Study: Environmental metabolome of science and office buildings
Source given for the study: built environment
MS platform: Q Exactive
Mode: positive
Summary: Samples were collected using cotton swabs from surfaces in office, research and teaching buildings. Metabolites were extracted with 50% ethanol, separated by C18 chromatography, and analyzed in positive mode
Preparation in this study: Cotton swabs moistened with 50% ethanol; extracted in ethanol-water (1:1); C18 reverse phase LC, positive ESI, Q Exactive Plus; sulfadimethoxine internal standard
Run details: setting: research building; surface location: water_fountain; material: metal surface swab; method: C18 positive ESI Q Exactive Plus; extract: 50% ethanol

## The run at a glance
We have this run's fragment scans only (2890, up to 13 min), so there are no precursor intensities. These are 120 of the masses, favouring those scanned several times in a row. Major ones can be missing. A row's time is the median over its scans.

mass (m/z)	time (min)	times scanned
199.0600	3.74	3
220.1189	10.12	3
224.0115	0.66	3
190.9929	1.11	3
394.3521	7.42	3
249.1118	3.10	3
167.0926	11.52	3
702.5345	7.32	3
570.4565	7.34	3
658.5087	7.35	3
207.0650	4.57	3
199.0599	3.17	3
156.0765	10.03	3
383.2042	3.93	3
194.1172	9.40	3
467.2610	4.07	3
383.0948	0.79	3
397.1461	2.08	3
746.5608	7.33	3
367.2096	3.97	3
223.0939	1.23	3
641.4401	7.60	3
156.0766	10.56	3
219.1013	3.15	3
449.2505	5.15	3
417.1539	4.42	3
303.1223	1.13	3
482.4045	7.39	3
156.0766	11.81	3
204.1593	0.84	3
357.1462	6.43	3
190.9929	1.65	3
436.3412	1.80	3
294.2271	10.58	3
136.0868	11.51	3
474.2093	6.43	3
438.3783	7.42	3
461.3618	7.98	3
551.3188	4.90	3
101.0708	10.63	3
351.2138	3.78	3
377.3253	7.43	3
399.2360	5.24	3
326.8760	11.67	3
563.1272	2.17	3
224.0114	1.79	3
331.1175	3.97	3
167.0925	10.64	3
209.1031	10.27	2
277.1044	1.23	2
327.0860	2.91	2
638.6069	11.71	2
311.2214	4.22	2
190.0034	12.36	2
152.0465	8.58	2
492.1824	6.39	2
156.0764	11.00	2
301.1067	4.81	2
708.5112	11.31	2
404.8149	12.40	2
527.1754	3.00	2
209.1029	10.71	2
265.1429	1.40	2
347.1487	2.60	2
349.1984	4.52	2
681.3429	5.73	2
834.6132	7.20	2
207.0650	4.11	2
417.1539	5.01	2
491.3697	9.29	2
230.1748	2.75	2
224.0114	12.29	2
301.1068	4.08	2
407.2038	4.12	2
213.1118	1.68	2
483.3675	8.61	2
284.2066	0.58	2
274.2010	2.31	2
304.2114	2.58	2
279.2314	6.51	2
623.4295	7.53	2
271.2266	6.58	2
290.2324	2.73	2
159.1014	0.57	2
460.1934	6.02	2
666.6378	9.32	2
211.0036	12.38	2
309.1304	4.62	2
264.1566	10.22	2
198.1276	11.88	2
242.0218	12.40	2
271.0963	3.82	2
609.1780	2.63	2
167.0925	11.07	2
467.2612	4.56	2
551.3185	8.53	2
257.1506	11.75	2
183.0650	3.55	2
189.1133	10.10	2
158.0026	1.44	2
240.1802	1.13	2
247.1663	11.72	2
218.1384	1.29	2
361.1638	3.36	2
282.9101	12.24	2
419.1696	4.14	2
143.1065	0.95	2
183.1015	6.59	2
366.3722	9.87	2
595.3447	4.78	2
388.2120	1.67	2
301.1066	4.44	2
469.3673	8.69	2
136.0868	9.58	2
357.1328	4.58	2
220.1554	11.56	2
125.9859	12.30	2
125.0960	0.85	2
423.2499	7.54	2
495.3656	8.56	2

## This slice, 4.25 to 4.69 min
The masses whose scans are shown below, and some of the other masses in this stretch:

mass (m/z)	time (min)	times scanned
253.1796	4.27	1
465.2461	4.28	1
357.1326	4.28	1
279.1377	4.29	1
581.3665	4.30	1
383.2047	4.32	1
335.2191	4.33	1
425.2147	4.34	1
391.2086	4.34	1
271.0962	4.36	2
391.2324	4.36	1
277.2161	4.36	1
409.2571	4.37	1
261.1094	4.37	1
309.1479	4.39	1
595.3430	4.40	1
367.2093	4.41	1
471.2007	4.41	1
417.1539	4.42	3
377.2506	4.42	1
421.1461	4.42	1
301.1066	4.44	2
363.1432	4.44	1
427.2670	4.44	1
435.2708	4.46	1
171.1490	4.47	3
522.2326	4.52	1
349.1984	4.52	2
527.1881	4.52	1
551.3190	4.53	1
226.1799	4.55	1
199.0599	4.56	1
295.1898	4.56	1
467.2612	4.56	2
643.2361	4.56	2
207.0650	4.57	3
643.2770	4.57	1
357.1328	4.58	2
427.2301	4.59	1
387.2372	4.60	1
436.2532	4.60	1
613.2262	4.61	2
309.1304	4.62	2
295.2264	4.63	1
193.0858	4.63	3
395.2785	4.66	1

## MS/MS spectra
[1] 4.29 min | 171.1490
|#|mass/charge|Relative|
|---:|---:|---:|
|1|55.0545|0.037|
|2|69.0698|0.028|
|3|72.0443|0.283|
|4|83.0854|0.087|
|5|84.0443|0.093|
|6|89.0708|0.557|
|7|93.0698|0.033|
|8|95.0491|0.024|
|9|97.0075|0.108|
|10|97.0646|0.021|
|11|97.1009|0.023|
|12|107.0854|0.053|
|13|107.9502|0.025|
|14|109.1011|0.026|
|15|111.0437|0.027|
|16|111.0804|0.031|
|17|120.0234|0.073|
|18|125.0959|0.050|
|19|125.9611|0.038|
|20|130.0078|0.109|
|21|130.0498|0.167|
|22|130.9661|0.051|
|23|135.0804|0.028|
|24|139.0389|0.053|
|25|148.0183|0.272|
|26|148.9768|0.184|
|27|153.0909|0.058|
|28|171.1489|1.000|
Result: Tentatively 3-Cyclohexyl-1,1-dimethylurea, CN(C)C(=O)NC1CCCCC1 or a related isomer (C9H18N2O, [M+H]+). Estimated probability 0.56.
Fragment ions:
  m/z 55.0545 C4H7+
  m/z 69.0698 C5H9+
  m/z 72.0443 C3H6NO+ (loss of C6H13N)
  m/z 83.0854 C6H11+ (loss of C3H8N2O)
  m/z 84.0443 C4H6NO+ (loss of C5H13N)
  m/z 89.0708 C3H9N2O+ (loss of C6H10)
  m/z 93.0698 C7H9+
  m/z 97.1009 C7H13+ (loss of C2H6N2O)
  m/z 107.0854 C8H11+
  m/z 109.1011 C8H13+ (loss of CH6N2O)
  m/z 111.0804 C7H11O+ (loss of C2H8N2)
  m/z 125.0959 C8H13O+ (loss of CH6N2)
  m/z 171.1489 precursor
Candidates for C9H18N2O [M+H]+, with the chance of each:
  0.47 3-Cyclohexyl-1,1-dimethylurea, CN(C)C(=O)NC1CCCCC1
  0.53 other

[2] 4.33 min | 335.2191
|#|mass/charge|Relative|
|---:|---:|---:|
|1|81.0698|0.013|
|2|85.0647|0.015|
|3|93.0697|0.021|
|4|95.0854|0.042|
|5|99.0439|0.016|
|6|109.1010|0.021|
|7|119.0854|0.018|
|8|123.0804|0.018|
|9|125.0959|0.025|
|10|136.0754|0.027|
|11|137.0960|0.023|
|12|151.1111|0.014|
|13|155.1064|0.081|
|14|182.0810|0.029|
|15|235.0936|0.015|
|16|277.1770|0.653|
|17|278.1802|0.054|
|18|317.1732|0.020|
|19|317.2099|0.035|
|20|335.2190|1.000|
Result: Best ion formula, uncertain: C18H32NaO4+. This spectrum alone may not be enough to confirm it. Estimated probability 0.70.
Fragment ions:
  m/z 95.0854 C7H11+
  m/z 155.1064 C9H15O2+
  m/z 277.1770 C15H26NaO3+ (loss of C3H6O)
  m/z 335.2190 precursor

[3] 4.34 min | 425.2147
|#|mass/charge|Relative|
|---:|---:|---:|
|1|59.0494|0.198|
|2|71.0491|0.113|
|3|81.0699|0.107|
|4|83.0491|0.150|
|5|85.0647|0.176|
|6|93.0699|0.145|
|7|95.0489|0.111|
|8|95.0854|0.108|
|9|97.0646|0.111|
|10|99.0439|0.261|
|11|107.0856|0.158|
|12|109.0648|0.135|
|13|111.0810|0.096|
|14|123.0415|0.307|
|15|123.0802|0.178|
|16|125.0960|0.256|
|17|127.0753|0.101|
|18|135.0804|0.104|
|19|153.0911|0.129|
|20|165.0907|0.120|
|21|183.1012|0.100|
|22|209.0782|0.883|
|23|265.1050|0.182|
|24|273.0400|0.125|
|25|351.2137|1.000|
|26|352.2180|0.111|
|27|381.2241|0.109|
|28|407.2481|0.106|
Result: Ranked ion formulas (unconfirmed): C20H34NaO8+, score 0.27. Neutral losses: CO2 to 381.2241, C2H2O3 to 351.2137. Low-mass fragments fit 153.0911 C9H13O2+, 135.0804 C9H11O+, 127.0753 C7H11O2+, 125.0960 C8H13O+, 123.0802 C8H11O+, 109.0648 C7H9O+, 107.0856 C8H11+, 99.0439 C5H7O2+, 97.0646 C6H9O+, 95.0854 C7H11+, 95.0489 C6H7O+, 93.0699 C7H9+, 85.0647 C5H9O+, 83.0491 C5H7O+, 81.0699 C6H9+, 71.0491 C4H7O+, 59.0494 C3H7O+.

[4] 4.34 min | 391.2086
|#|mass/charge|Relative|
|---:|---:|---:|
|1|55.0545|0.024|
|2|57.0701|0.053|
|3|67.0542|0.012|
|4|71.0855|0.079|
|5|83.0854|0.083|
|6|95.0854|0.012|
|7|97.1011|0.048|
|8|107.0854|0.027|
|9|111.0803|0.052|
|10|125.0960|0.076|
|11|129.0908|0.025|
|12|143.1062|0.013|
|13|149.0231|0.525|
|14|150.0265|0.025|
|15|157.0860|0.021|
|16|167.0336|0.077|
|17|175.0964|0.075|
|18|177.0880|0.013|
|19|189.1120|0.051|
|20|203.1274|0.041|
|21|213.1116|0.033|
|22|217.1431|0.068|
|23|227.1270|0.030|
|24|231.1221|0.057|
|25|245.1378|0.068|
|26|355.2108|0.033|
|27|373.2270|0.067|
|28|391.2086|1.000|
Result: Ion C20H32NaO6+, likely [M+Na]+ of C20H32O6; structure open. Estimated probability 0.85.
Fragment ions:
  m/z 55.0545 C4H7+
  m/z 57.0701 C4H9+
  m/z 71.0855 C5H11+
  m/z 83.0854 C6H11+
  m/z 97.1011 C7H13+
  m/z 107.0854 C8H11+
  m/z 111.0803 C7H11O+
  m/z 125.0960 C8H13O+
  m/z 129.0908 C7H13O2+
  m/z 149.0231 C8H5O3+
  m/z 167.0336 C8H7O4+
  m/z 175.0964 C8H15O4+
  m/z 189.1120 C9H17O4+
  m/z 203.1274 C10H19O4+
  m/z 213.1116 C11H17O4+
  m/z 217.1431 C11H21O4+
  m/z 227.1270 C12H19O4+
  m/z 231.1221 C11H19O5+
  m/z 245.1378 C12H21O5+
  m/z 355.2108 C19H31O6+ (loss of CHNa)
  m/z 391.2086 precursor
Candidates for C20H32O6 [M+Na]+, with the chance of each:
  0.06 1,12-dioxacyclodocosane-2,4,13,15-tetrone, O=C1CCCCCCCOC(=O)CC(=O)CCCCCCCOC(=O)C1
  0.04 O=C1CCCCC2(CCCC1)OOC1(CCCCC(=O)CCCC1)OO2
  0.04 OC1C(C2COC(C3CCCCC3)O2)OC2OC(C3CCCCC3)OC21
  0.03 Dimeric Nonactin, CC1CC2CCC(O2)C(C)C(=O)OC(C)CC2CCC(O2)C(C)C(=O)O1
  0.83 other

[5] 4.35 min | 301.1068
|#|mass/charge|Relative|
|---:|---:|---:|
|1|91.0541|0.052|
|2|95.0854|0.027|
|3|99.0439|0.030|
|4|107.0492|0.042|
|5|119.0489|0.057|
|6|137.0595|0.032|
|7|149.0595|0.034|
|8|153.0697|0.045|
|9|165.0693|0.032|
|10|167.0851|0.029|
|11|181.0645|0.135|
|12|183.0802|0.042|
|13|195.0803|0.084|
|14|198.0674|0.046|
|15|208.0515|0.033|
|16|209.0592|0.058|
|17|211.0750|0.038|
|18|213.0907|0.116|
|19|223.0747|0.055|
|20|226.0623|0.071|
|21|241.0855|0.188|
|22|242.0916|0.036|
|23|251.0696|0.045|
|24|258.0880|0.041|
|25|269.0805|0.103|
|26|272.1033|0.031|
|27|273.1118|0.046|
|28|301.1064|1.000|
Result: Ion C17H17O5+, likely [M+H]+ of C17H16O5; structure open. Estimated probability 0.97.
Fragment ions:
  m/z 91.0541 C7H7+
  m/z 95.0854 C7H11+
  m/z 99.0439 C5H7O2+
  m/z 107.0492 C7H7O+
  m/z 119.0489 C8H7O+
  m/z 137.0595 C8H9O2+
  m/z 149.0595 C9H9O2+
  m/z 153.0697 C12H9+
  m/z 165.0693 C13H9+
  m/z 167.0851 C13H11+
  m/z 181.0645 C13H9O+
  m/z 183.0802 C13H11O+
  m/z 195.0803 C14H11O+
  m/z 198.0674 C13H10O2+•
  m/z 208.0515 C14H8O2+•
  m/z 209.0592 C14H9O2+ (loss of C3H8O3)
  m/z 211.0750 C14H11O2+ (loss of C3H6O3)
  m/z 213.0907 C14H13O2+ (loss of C3H4O3)
  m/z 223.0747 C15H11O2+ (loss of C2H6O3)
  m/z 226.0623 C14H10O3+•
  m/z 241.0855 C15H13O3+ (loss of C2H4O2)
  m/z 251.0696 C16H11O3+
  m/z 258.0880 C15H14O4+•
  m/z 269.0805 C16H13O4+ (loss of CH4O)
  m/z 272.1033 C16H16O4+•
  m/z 273.1118 C16H17O4+ (loss of CO)
  m/z 301.1064 precursor

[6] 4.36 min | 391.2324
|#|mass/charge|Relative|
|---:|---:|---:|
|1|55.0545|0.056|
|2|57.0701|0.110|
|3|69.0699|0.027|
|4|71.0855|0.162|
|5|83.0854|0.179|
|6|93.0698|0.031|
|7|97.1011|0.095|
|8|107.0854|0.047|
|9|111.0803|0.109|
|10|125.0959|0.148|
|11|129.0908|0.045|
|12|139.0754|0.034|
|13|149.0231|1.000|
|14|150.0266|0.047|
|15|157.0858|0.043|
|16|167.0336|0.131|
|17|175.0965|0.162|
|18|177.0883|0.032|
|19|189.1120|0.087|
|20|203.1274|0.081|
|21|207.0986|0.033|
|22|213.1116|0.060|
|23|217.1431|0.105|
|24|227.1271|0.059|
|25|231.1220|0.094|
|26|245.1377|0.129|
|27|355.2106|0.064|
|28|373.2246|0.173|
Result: Best ion formula, uncertain: C19H35O8+.
Fragment ions:
  m/z 55.0545 C4H7+
  m/z 57.0701 C4H9+
  m/z 71.0855 C5H11+
  m/z 83.0854 C6H11+
  m/z 97.1011 C7H13+
  m/z 107.0854 C8H11+
  m/z 111.0803 C7H11O+
  m/z 125.0959 C8H13O+
  m/z 129.0908 C7H13O2+
  m/z 149.0231 C8H5O3+
  m/z 157.0858 C8H13O3+
  m/z 167.0336 C8H7O4+
  m/z 175.0965 C8H15O4+
  m/z 189.1120 C9H17O4+
  m/z 203.1274 C10H19O4+
  m/z 213.1116 C11H17O4+
  m/z 217.1431 C11H21O4+
  m/z 227.1271 C12H19O4+
  m/z 231.1220 C11H19O5+
  m/z 245.1377 C12H21O5+
  m/z 355.2106 C19H31O6+ (loss of 2 H2O)

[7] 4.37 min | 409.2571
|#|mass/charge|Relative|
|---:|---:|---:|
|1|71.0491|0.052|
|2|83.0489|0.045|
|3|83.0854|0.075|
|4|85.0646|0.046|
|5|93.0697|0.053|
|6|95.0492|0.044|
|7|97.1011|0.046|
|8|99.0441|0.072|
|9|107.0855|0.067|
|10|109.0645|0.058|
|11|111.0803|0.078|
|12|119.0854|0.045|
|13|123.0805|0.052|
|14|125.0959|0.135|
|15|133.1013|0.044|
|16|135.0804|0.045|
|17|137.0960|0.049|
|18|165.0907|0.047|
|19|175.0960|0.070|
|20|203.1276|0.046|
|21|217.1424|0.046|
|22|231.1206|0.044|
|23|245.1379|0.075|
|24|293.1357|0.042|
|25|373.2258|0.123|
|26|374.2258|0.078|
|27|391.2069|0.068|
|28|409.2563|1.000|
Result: Low-mass fragments fit 137.0960 C9H13O+, 135.0804 C9H11O+, 133.1013 C10H13+, 125.0959 C8H13O+, 123.0805 C8H11O+, 119.0854 C9H11+, 111.0803 C7H11O+, 109.0645 C7H9O+, 107.0855 C8H11+, 99.0441 C5H7O2+, 97.1011 C7H13+, 95.0492 C6H7O+, 93.0697 C7H9+, 85.0646 C5H9O+, 83.0854 C6H11+, 83.0489 C5H7O+, 71.0491 C4H7O+.

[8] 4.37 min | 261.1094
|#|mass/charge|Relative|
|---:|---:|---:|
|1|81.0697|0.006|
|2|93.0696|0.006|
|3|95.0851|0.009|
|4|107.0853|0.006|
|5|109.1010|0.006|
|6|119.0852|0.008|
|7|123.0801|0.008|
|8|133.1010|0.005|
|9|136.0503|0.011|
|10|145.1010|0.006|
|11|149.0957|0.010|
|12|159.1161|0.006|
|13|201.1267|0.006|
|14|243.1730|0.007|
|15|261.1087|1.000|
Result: Ion C13H18NaO4+, likely [M+Na]+ of C13H18O4; structure open. Estimated probability 0.81.
Fragment ions:
  m/z 81.0697 C6H9+
  m/z 93.0696 C7H9+
  m/z 95.0851 C7H11+
  m/z 107.0853 C8H11+
  m/z 109.1010 C8H13+
  m/z 119.0852 C9H11+
  m/z 123.0801 C8H11O+
  m/z 133.1010 C10H13+
  m/z 145.1010 C11H13+
  m/z 149.0957 C10H13O+
  m/z 159.1161 C12H15+
  m/z 261.1087 precursor

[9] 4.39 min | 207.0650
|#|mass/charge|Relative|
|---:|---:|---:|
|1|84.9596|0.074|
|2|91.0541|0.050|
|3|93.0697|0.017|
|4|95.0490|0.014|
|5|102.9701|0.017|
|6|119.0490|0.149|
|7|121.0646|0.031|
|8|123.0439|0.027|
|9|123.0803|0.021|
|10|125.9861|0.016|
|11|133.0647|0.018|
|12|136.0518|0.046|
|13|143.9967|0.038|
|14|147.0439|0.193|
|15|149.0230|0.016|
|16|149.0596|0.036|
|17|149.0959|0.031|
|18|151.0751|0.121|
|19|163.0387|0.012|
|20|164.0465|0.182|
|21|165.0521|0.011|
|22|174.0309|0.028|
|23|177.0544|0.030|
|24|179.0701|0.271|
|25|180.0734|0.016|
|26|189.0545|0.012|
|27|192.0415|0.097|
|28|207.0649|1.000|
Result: Ion C11H11O4+, likely [M+H]+ of C11H10O4; structure open. Estimated probability 0.97.
Fragment ions:
  m/z 91.0541 C7H7+
  m/z 93.0697 C7H9+
  m/z 95.0490 C6H7O+
  m/z 119.0490 C8H7O+ (loss of C3H4O3)
  m/z 121.0646 C8H9O+ (loss of C3H2O3)
  m/z 123.0439 C7H7O2+ (loss of C4H4O2)
  m/z 123.0803 C8H11O+ (loss of C3O3)
  m/z 133.0647 C9H9O+ (loss of C2H2O3)
  m/z 136.0518 C8H8O2+•
  m/z 147.0439 C9H7O2+ (loss of C2H4O2)
  m/z 149.0230 C8H5O3+ (loss of C3H6O)
  m/z 149.0596 C9H9O2+ (loss of C2H2O2)
  m/z 151.0751 C9H11O2+ (loss of C2O2)
  m/z 163.0387 C9H7O3+ (loss of C2H4O)
  m/z 164.0465 C9H8O3+•
  m/z 174.0309 C10H6O3+•
  m/z 177.0544 C10H9O3+ (loss of CH2O)
  m/z 179.0701 C10H11O3+ (loss of CO)
  m/z 189.0545 C11H9O3+ (loss of H2O)
  m/z 192.0415 C10H8O4+•
  m/z 207.0649 precursor

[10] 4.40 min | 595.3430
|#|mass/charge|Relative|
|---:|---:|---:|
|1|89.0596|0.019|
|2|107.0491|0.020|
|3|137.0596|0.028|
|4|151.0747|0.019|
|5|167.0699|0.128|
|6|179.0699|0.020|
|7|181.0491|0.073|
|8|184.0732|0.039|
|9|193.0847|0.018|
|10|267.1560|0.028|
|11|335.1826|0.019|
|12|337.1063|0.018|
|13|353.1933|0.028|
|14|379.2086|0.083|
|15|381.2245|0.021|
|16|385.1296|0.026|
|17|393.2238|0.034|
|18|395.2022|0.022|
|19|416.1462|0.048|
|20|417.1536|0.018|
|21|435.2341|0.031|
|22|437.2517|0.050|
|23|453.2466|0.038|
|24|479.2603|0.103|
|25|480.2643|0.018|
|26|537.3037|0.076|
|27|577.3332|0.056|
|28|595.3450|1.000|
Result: Ranked ion formulas (unconfirmed): C30H52NaO10+, score 0.40. Neutral losses: H2O to 577.3332. Low-mass fragments fit 137.0596 C8H9O2+, 107.0491 C7H7O+, 89.0596 C4H9O2+.

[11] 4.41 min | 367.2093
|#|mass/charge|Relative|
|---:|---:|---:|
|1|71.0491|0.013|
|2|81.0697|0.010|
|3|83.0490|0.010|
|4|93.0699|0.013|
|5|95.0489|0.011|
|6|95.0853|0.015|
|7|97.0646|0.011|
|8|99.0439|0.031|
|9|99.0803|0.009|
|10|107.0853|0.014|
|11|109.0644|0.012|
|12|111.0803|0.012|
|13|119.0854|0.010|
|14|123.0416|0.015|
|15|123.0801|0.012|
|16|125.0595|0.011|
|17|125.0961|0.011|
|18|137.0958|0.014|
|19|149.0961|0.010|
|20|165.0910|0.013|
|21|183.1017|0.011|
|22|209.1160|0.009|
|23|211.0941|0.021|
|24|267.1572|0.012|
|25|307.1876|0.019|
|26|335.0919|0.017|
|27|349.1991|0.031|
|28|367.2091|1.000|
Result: Best ion formula, uncertain: C20H31O6+. Estimated probability 0.67.
Fragment ions:
  m/z 71.0491 C4H7O+
  m/z 81.0697 C6H9+
  m/z 83.0490 C5H7O+
  m/z 93.0699 C7H9+
  m/z 95.0489 C6H7O+
  m/z 95.0853 C7H11+
  m/z 97.0646 C6H9O+
  m/z 99.0439 C5H7O2+
  m/z 99.0803 C6H11O+
  m/z 107.0853 C8H11+
  m/z 109.0644 C7H9O+
  m/z 111.0803 C7H11O+
  m/z 119.0854 C9H11+
  m/z 123.0801 C8H11O+
  m/z 125.0595 C7H9O2+
  m/z 125.0961 C8H13O+
  m/z 137.0958 C9H13O+
  m/z 149.0961 C10H13O+
  m/z 165.0910 C10H13O2+
  m/z 183.1017 C10H15O3+
  m/z 209.1160 C12H17O3+
  m/z 367.2091 precursor

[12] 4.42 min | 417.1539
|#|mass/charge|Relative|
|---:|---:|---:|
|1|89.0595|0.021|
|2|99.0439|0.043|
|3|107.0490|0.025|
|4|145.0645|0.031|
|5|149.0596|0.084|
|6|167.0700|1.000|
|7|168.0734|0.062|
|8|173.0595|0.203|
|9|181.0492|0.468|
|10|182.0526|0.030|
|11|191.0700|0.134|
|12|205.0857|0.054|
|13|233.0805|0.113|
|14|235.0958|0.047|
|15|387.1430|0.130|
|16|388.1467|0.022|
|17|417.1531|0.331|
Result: Composition C22H25O8+; not identified further. Estimated probability 1.00. Likely class: Furanoid lignans.
Fragment ions:
  m/z 99.0439 C5H7O2+
  m/z 149.0596 C9H9O2+
  m/z 167.0700 C9H11O3+
  m/z 173.0595 C11H9O2+
  m/z 181.0492 C9H9O4+
  m/z 191.0700 C11H11O3+
  m/z 205.0857 C12H13O3+
  m/z 233.0805 C13H13O4+
  m/z 235.0958 C13H15O4+
  m/z 387.1430 C21H23O7+ (loss of CH2O)
  m/z 417.1531 precursor

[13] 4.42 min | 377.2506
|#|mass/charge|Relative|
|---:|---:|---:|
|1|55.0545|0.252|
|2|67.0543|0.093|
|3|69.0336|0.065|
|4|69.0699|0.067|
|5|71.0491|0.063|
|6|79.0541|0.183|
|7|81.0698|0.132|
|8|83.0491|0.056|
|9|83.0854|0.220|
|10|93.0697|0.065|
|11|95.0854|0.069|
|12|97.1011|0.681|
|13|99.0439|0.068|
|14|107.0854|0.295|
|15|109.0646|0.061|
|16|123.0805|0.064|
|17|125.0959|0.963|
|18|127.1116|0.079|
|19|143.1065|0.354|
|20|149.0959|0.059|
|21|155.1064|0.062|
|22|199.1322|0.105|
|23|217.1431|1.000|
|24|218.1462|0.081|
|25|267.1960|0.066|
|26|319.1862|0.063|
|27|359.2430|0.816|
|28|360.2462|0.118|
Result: Low-mass fragments fit 155.1064 C9H15O2+, 149.0959 C10H13O+, 143.1065 C8H15O2+, 127.1116 C8H15O+, 125.0959 C8H13O+, 123.0805 C8H11O+, 109.0646 C7H9O+, 107.0854 C8H11+, 99.0439 C5H7O2+, 97.1011 C7H13+, 95.0854 C7H11+, 93.0697 C7H9+, 83.0854 C6H11+, 83.0491 C5H7O+, 81.0698 C6H9+, 79.0541 C6H7+, 71.0491 C4H7O+, 69.0699 C5H9+, 69.0336 C4H5O+, 67.0543 C5H7+, 55.0545 C4H7+.

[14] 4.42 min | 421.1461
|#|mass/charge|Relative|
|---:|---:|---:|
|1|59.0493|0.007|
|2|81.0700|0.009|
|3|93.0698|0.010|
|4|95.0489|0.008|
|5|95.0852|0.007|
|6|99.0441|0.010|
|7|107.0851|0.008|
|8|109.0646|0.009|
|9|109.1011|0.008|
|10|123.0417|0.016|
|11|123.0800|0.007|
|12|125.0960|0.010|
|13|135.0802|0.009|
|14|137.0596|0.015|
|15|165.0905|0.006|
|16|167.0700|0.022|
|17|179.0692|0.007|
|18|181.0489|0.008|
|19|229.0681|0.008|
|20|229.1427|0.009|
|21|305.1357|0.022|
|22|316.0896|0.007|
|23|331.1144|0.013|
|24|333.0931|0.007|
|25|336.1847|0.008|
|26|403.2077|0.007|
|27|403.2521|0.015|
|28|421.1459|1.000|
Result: Ion C19H26NaO9+, likely [M+Na]+ of C19H26O9; structure open. Estimated probability 0.78.
Fragment ions:
  m/z 59.0493 C3H7O+
  m/z 81.0700 C6H9+
  m/z 93.0698 C7H9+
  m/z 95.0489 C6H7O+
  m/z 95.0852 C7H11+
  m/z 99.0441 C5H7O2+
  m/z 107.0851 C8H11+
  m/z 109.0646 C7H9O+
  m/z 109.1011 C8H13+
  m/z 123.0417 C5H8NaO2+
  m/z 123.0800 C8H11O+
  m/z 125.0960 C8H13O+
  m/z 135.0802 C9H11O+
  m/z 137.0596 C8H9O2+
  m/z 165.0905 C10H13O2+
  m/z 167.0700 C9H11O3+
  m/z 179.0692 C10H11O3+
  m/z 181.0489 C9H9O4+
  m/z 229.0681 C8H14NaO6+
  m/z 229.1427 C12H21O4+
  m/z 305.1357 C15H22NaO5+
  m/z 331.1144 C16H20NaO6+ (loss of C3H6O3)
  m/z 333.0931 C15H18NaO7+ (loss of C4H8O2)
  m/z 421.1459 precursor

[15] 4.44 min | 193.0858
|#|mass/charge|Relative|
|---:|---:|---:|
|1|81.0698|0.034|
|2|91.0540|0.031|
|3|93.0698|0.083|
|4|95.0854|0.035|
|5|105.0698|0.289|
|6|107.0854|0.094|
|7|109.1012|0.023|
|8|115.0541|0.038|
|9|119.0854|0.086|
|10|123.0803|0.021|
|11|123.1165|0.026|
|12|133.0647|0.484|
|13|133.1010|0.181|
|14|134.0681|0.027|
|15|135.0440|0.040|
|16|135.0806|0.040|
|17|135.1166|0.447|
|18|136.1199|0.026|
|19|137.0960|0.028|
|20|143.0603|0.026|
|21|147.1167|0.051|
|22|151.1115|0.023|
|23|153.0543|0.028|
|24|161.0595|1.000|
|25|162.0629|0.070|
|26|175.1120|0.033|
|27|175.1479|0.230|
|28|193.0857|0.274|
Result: Composition C11H13O3+; not identified further. Estimated probability 1.00.
Fragment ions:
  m/z 93.0698 C7H9+
  m/z 105.0698 C8H9+ (loss of C3H4O3)
  m/z 107.0854 C8H11+ (loss of C3H2O3)
  m/z 119.0854 C9H11+ (loss of C2H2O3)
  m/z 133.0647 C9H9O+ (loss of C2H4O2)
  m/z 135.0440 C8H7O2+ (loss of C3H6O)
  m/z 161.0595 C10H9O2+ (loss of CH4O)
  m/z 193.0857 precursor

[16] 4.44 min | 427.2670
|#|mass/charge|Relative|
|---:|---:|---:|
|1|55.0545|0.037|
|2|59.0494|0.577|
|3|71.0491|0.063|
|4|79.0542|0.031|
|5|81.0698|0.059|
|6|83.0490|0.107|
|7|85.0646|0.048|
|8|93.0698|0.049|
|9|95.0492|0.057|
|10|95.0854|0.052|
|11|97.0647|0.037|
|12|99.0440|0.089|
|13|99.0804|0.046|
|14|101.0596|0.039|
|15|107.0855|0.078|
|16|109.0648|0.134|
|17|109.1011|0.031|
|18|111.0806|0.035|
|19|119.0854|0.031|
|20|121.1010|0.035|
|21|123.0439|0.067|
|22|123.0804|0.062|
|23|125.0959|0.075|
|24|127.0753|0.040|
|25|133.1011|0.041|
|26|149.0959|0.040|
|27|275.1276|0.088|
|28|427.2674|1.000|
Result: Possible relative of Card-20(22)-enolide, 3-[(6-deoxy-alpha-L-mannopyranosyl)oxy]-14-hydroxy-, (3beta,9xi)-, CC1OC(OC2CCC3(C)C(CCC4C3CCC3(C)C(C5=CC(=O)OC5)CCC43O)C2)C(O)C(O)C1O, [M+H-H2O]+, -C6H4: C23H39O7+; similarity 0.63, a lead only. Low-mass fragments fit 149.0959 C10H13O+, 133.1011 C10H13+, 127.0753 C7H11O2+, 125.0959 C8H13O+, 123.0804 C8H11O+, 123.0439 C7H7O2+, 121.1010 C9H13+, 119.0854 C9H11+, 111.0806 C7H11O+, 109.1011 C8H13+, 109.0648 C7H9O+, 107.0855 C8H11+, 101.0596 C5H9O2+, 99.0804 C6H11O+, 99.0440 C5H7O2+, 97.0647 C6H9O+, 95.0854 C7H11+, 95.0492 C6H7O+, 93.0698 C7H9+, 85.0646 C5H9O+, 83.0490 C5H7O+, 81.0698 C6H9+, 79.0542 C6H7+, 71.0491 C4H7O+, 59.0494 C3H7O+, 55.0545 C4H7+.

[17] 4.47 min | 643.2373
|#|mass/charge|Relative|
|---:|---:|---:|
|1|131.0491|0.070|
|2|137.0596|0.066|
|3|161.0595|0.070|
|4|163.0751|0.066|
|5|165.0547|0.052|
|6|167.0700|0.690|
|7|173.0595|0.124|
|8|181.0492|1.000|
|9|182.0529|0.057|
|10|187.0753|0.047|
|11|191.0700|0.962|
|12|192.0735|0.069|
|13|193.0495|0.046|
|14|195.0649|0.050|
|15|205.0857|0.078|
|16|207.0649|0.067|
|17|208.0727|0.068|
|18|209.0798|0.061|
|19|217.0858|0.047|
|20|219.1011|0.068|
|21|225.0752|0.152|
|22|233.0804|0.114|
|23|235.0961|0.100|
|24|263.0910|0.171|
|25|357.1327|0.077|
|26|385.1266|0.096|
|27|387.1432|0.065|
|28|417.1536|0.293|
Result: Ion C33H39O13+, likely [M+H]+ of C33H38O13; structure open. Estimated probability 0.88. Likely class: Furanoid lignans.
Fragment ions:
  m/z 131.0491 C9H7O+
  m/z 137.0596 C8H9O2+
  m/z 161.0595 C10H9O2+
  m/z 163.0751 C10H11O2+
  m/z 165.0547 C9H9O3+
  m/z 167.0700 C9H11O3+
  m/z 173.0595 C11H9O2+
  m/z 181.0492 C9H9O4+
  m/z 187.0753 C12H11O2+
  m/z 191.0700 C11H11O3+
  m/z 193.0495 C10H9O4+
  m/z 195.0649 C10H11O4+
  m/z 205.0857 C12H13O3+
  m/z 207.0649 C11H11O4+
  m/z 209.0798 C11H13O4+
  m/z 217.0858 C13H13O3+
  m/z 219.1011 C13H15O3+
  m/z 225.0752 C11H13O5+
  m/z 233.0804 C13H13O4+
  m/z 235.0961 C13H15O4+
  m/z 263.0910 C14H15O5+
  m/z 357.1327 C20H21O6+
  m/z 385.1266 C21H21O7+
  m/z 387.1432 C21H23O7+
  m/z 417.1536 C22H25O8+

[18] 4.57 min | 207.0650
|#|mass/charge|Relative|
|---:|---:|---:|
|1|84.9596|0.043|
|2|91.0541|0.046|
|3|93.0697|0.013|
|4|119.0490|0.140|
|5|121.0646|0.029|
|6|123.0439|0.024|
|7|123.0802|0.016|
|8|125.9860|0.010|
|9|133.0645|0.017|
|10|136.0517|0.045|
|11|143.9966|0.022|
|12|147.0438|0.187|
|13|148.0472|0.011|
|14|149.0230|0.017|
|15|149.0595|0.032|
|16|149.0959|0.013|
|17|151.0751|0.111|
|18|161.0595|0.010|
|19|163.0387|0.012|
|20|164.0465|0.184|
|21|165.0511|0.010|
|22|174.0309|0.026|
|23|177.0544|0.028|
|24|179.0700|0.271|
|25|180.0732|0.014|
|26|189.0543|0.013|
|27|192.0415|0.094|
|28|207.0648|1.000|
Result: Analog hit: 3,4-Dimethoxycinnamic acid | COc1ccc(C=CC(=O)O)cc1OC | [M+H-H2O]+ | delta +15.9949 | +O. That gives C11H11O4+. The formula is firmer than the structure.
Fragment ions:
  m/z 91.0541 C7H7+
  m/z 119.0490 C8H7O+ (loss of C3H4O3)
  m/z 121.0646 C8H9O+ (loss of C3H2O3)
  m/z 123.0439 C7H7O2+ (loss of C4H4O2)
  m/z 133.0645 C9H9O+ (loss of C2H2O3)
  m/z 136.0517 C8H8O2+•
  m/z 147.0438 C9H7O2+ (loss of C2H4O2)
  m/z 149.0230 C8H5O3+ (loss of C3H6O)
  m/z 149.0595 C9H9O2+ (loss of C2H2O2)
  m/z 151.0751 C9H11O2+ (loss of C2O2)
  m/z 161.0595 C10H9O2+ (loss of CH2O2)
  m/z 163.0387 C9H7O3+ (loss of C2H4O)
  m/z 164.0465 C9H8O3+•
  m/z 177.0544 C10H9O3+ (loss of CH2O)
  m/z 179.0700 C10H11O3+ (loss of CO)
  m/z 192.0415 C10H8O4+•
  m/z 207.0648 precursor

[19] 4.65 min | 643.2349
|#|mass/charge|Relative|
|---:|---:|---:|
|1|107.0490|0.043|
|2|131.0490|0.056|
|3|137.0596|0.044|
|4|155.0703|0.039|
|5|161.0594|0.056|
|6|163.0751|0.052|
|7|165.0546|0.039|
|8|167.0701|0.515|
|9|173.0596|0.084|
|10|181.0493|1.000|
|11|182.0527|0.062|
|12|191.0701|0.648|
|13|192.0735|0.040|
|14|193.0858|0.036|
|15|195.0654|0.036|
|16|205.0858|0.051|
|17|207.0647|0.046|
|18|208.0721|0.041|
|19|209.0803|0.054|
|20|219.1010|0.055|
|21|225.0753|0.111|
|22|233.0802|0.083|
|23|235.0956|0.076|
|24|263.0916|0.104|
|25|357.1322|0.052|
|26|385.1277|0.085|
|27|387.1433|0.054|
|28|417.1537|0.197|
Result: Ion C33H39O13+, likely [M+H]+ of C33H38O13; structure open. Estimated probability 0.88.
Fragment ions:
  m/z 107.0490 C7H7O+
  m/z 131.0490 C9H7O+
  m/z 137.0596 C8H9O2+
  m/z 161.0594 C10H9O2+
  m/z 163.0751 C10H11O2+
  m/z 167.0701 C9H11O3+
  m/z 173.0596 C11H9O2+
  m/z 181.0493 C9H9O4+
  m/z 191.0701 C11H11O3+
  m/z 205.0858 C12H13O3+
  m/z 207.0647 C11H11O4+
  m/z 209.0803 C11H13O4+
  m/z 219.1010 C13H15O3+
  m/z 225.0753 C11H13O5+
  m/z 233.0802 C13H13O4+
  m/z 235.0956 C13H15O4+
  m/z 263.0916 C14H15O5+
  m/z 357.1322 C20H21O6+
  m/z 385.1277 C21H21O7+
  m/z 387.1433 C21H23O7+
  m/z 417.1537 C22H25O8+

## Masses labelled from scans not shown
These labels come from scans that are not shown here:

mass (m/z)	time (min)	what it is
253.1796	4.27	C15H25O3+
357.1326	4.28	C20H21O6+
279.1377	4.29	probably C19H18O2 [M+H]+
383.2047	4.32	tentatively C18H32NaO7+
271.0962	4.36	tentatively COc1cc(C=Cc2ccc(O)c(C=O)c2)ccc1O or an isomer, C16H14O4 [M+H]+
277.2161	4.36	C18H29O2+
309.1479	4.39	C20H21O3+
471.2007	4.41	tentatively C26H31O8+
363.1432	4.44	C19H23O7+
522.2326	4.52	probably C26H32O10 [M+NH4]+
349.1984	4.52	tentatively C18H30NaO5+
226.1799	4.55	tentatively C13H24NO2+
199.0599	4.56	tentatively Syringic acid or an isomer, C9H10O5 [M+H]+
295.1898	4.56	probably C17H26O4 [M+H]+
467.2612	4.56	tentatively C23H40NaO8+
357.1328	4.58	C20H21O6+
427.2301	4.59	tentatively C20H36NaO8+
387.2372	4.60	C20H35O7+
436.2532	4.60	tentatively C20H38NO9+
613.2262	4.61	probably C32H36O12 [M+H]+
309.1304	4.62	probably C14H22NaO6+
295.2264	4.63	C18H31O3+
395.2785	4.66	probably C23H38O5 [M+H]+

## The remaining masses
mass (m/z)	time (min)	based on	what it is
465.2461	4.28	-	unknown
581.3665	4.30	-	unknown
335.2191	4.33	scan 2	tentatively C18H32NaO4+
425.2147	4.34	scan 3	unknown
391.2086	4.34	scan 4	probably C20H32O6 [M+Na]+
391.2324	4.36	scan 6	tentatively C19H35O8+
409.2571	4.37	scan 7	unknown
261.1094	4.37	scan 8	probably C13H18O4 [M+Na]+
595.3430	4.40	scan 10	unknown
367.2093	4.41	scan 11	tentatively C20H31O6+
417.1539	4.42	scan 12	C22H25O8+
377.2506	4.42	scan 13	unknown
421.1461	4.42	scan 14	probably C19H26O9 [M+Na]+
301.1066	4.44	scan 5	probably C17H16O5 [M+H]+
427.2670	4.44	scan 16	unknown
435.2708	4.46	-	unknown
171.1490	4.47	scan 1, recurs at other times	tentatively 3-Cyclohexyl-1,1-dimethylurea or an isomer, C9H18N2O [M+H]+ (perhaps background, or a peak's tail)
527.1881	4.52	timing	probably [M+Na]+ of the molecule that gives 522.2326 (C26H32O10)
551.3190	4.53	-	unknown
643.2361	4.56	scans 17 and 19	probably C33H38O13 [M+H]+
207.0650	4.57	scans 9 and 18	probably C11H10O4 [M+H]+
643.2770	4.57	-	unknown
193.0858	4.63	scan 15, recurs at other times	C11H13O3+ (perhaps background, or a peak's tail)

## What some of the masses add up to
- At 4.52 min, 2 masses probably come from one molecule, C26H32O10: 522.2326 [M+NH4]+ and 527.1881 [M+Na]+.